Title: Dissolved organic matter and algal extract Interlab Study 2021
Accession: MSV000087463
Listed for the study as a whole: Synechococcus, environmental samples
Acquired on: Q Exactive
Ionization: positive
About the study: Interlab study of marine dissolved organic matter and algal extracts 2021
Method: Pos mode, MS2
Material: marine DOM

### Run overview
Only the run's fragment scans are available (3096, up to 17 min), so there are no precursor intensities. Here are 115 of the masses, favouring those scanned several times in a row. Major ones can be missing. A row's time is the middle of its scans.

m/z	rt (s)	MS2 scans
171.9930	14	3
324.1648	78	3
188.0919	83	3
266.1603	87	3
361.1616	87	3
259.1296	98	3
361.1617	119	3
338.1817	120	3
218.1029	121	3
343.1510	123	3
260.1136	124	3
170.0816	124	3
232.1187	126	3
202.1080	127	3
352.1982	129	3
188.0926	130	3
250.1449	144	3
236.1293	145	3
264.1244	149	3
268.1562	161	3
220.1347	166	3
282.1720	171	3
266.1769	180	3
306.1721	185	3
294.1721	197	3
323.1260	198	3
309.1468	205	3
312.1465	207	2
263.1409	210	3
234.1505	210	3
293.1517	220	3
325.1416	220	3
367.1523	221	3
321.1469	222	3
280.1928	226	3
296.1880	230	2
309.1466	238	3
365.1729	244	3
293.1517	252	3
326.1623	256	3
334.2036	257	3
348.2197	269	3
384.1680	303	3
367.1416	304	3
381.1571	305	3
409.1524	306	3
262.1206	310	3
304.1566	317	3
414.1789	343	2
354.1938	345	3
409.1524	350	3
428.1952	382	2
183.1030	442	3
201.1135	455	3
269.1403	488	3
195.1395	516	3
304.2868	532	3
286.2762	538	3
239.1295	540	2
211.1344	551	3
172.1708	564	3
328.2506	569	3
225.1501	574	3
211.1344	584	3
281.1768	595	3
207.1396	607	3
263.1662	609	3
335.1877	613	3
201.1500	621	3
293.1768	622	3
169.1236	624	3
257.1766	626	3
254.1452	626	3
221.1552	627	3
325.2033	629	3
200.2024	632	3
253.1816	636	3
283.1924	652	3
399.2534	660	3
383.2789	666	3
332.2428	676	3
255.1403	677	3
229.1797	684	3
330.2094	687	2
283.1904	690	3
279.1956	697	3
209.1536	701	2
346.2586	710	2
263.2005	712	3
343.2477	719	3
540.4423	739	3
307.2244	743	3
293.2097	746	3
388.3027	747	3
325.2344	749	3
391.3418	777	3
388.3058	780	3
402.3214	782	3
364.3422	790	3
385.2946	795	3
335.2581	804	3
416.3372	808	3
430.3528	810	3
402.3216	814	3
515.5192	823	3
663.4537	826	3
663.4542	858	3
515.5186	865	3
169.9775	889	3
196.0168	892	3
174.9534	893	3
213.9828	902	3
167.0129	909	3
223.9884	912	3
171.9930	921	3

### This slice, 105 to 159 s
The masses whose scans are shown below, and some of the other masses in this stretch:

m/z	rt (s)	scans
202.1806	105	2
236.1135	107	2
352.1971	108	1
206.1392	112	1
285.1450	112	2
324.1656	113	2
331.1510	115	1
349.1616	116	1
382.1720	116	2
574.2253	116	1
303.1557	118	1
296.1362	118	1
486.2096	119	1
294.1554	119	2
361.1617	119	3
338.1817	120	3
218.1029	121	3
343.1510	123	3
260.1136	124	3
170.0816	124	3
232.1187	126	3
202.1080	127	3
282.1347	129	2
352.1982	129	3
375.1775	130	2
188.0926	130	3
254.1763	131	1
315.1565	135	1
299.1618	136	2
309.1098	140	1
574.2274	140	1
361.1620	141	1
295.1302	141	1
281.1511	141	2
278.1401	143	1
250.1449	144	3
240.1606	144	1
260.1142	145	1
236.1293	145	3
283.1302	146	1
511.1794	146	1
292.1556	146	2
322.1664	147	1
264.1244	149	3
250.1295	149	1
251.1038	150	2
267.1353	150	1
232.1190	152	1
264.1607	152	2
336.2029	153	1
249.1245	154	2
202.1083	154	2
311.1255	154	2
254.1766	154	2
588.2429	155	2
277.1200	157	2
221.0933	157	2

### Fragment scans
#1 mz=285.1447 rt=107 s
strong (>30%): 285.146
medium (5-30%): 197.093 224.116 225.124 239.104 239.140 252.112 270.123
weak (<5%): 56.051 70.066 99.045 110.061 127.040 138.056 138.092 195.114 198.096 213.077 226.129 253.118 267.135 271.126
Neutral losses: CH2O2 to 239.140, C2H6O to 239.104, C2H4O2 to 225.124. Small ions: 70.066 C4H8N+.

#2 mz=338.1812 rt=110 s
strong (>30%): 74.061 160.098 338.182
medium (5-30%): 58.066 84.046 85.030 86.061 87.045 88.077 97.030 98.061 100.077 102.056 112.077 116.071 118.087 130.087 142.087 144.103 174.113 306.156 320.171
Neutral losses: H2O to 320.171, CH4O to 306.156. Small ions: 118.087 C5H12NO2+, 98.061 C5H8NO+, 88.077 C4H10NO+, 74.061 C3H8NO+, 58.066 C3H8N+.

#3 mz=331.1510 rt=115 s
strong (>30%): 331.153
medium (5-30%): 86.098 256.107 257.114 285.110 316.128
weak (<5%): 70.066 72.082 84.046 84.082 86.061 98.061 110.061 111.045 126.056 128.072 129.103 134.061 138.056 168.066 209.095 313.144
Likely formula C14H22N2O7 ([M+H]+, ion C14H23N2O7+). Confidence 0.95.

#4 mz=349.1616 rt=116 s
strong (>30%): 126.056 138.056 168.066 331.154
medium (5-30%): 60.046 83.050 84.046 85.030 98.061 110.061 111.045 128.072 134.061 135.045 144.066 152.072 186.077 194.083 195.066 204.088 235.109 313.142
Likely formula C14H24N2O8 ([M+H]+, ion C14H25N2O8+). Confidence 0.76.

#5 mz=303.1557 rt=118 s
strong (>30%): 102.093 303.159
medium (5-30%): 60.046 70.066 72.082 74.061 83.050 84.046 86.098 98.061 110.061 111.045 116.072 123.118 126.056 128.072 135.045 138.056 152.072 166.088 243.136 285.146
Ion formula probably C13H23N2O6+. Confidence 0.72.

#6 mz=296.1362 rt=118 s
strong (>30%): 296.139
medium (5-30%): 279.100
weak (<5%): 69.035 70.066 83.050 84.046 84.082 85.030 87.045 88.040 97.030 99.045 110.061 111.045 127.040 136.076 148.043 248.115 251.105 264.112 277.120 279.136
Ion formula probably C11H22NO8+. This spectrum alone may not be enough to confirm it. Confidence 0.57.

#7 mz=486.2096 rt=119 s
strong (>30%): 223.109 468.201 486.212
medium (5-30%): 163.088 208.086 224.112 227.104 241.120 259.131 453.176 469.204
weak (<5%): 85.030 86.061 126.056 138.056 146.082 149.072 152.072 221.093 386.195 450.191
Ion formula probably C21H32N3O10+. Confidence 0.59.

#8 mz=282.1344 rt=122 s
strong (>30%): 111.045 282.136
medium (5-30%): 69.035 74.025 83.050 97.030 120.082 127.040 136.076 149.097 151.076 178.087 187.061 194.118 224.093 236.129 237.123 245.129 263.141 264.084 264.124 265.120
Likely formula C14H19NO5 ([M+H]+, ion C14H20NO5+). Confidence 0.85.

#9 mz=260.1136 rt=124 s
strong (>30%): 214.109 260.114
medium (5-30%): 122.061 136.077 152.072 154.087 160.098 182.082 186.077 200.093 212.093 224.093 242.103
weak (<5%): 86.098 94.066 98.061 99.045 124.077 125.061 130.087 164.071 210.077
Neutral losses: H2O to 242.103, 2 H2O to 224.093, CH2O2 to 214.109, C2H4O2 to 200.093. Small ions: 99.045 C5H7O2+, 98.061 C5H8NO+, 94.066 C6H8N+, 86.098 C5H12N+.

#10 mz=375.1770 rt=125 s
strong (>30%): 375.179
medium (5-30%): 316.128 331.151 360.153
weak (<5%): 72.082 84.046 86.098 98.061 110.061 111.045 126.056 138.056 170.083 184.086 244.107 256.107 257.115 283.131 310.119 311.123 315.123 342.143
Likely formula C16H26N2O8 ([M+H]+, ion C16H27N2O8+). Confidence 0.83.

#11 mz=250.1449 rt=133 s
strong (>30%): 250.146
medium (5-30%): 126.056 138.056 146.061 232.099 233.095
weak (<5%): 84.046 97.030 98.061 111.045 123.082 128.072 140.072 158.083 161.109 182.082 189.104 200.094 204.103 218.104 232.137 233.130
Ion formula probably C14H20NO3+. Confidence 0.72.

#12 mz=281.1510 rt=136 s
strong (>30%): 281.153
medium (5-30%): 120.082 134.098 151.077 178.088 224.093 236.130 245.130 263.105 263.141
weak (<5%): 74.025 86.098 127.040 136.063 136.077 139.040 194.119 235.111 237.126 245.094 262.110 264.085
Ion formula probably C14H21N2O4+. This ion alone may not settle the call. Confidence 0.61.

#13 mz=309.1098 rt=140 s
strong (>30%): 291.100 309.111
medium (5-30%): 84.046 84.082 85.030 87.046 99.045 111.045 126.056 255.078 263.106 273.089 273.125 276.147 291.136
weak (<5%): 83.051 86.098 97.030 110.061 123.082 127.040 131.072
Likely formula C14H16N2O6 ([M+H]+, ion C14H17N2O6+). Confidence 0.78.

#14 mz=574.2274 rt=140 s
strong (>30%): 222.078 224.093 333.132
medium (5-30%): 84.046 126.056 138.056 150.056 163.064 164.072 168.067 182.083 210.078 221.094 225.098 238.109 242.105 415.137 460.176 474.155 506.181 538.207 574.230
Formula candidates: C36H32NO6+ 0.78. Neutral losses: 2 H2O to 538.207. Small ions: 84.046 C4H6NO+.

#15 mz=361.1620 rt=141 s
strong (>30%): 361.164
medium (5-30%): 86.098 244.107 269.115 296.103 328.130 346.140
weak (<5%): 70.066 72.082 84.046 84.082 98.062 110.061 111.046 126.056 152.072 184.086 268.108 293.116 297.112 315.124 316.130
Likely formula C15H24N2O8 ([M+H]+, ion C15H25N2O8+). Confidence 0.84.

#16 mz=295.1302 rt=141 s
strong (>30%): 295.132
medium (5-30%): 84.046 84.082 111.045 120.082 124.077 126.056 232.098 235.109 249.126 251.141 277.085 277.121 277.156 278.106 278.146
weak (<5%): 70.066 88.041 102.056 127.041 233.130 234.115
Ion formula probably C14H19N2O5+. Confidence 0.88.

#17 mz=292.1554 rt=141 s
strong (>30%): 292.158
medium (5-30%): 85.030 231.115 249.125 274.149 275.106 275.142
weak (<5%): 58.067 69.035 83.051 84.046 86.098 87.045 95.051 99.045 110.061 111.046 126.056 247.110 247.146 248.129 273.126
Small ions: 126.056 C6H8NO2+, 111.046 C6H7O2+, 87.045 C4H7O2+, 85.030 C4H5O2+, 83.051 C5H7O+.

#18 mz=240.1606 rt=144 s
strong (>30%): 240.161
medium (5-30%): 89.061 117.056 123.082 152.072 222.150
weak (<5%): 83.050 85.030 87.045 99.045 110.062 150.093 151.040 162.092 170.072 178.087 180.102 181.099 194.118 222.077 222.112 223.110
Likely formula C13H21NO3 ([M+H]+, ion C13H22NO3+). Confidence 0.85.

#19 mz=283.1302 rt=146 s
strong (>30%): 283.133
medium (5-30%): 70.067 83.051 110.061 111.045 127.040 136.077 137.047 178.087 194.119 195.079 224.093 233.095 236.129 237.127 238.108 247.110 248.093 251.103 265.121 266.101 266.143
Ion formula probably C13H19N2O5+. Confidence 0.79.

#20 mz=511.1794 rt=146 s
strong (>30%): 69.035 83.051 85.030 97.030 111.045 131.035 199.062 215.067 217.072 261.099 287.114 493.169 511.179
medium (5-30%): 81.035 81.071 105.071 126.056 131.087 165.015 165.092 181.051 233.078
Neutral losses: H2O to 493.169. Small ions: 111.045 C6H7O2+, 97.030 C5H5O2+, 85.030 C4H5O2+, 83.051 C5H7O+, 69.035 C4H5O+.

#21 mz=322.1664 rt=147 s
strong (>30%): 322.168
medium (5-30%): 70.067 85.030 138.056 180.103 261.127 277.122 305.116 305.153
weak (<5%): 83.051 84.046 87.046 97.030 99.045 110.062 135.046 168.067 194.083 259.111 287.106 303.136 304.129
Ion formula probably C17H24NO5+. This spectrum alone may not be enough to confirm it. Confidence 0.71.

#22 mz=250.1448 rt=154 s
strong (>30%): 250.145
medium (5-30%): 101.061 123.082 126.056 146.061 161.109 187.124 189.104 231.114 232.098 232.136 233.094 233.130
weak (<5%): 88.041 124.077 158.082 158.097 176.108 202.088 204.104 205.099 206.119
Composition C14H20NO3+; not identified further.

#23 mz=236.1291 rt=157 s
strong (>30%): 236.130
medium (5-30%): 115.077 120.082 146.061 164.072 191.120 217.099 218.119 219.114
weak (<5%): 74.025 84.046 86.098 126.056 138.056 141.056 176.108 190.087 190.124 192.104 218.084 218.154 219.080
Likely formula C13H17NO3 ([M+H]+, ion C13H18NO3+). Confidence 0.86.

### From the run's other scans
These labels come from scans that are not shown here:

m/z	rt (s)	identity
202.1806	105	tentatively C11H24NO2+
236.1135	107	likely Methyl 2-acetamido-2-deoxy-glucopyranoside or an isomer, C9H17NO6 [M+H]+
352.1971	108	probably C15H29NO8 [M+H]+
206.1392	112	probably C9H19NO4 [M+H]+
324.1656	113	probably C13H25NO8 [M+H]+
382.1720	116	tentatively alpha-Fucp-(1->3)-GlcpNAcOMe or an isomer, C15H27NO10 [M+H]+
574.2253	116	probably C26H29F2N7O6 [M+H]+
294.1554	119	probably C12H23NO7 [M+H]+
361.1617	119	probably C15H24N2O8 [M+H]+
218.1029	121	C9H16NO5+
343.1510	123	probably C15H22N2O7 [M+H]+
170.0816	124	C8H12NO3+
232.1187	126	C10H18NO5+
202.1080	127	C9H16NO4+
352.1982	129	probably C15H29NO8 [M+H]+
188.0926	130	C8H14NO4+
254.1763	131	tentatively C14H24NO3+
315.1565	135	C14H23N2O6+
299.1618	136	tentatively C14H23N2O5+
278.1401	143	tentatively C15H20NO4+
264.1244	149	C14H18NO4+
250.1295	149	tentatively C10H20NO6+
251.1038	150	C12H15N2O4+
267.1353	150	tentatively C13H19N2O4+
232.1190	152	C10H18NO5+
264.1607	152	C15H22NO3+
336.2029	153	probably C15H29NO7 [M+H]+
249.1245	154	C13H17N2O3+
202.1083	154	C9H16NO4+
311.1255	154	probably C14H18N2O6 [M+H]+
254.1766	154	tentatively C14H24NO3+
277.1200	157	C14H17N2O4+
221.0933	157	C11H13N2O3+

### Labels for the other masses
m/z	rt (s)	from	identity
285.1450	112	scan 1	unknown
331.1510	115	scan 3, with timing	probably [M+H-H2O]+ of the molecule that gives 349.1616 (C14H24N2O8)
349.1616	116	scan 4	probably C14H24N2O8 [M+H]+
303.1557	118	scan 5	tentatively C13H23N2O6+
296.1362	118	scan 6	tentatively C11H22NO8+
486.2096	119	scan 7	tentatively C21H32N3O10+
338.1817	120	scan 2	unknown
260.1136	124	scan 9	unknown
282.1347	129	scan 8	probably C14H19NO5 [M+H]+
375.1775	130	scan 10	probably C16H26N2O8 [M+H]+
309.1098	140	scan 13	probably C14H16N2O6 [M+H]+
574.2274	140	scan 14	unknown
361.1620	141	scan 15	probably C15H24N2O8 [M+H]+
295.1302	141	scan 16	tentatively C14H19N2O5+
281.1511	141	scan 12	tentatively C14H21N2O4+
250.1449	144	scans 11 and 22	tentatively C14H20NO3+
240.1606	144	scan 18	probably C13H21NO3 [M+H]+
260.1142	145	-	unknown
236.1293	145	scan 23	probably C13H17NO3 [M+H]+
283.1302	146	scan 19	tentatively C13H19N2O5+
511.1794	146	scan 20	unknown
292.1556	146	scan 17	unknown
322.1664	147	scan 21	tentatively C17H24NO5+
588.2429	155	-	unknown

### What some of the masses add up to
- At 116 s, 2 masses probably come from one molecule, C14H24N2O8: 349.1616 [M+H]+ and 331.1510 [M+H-H2O]+.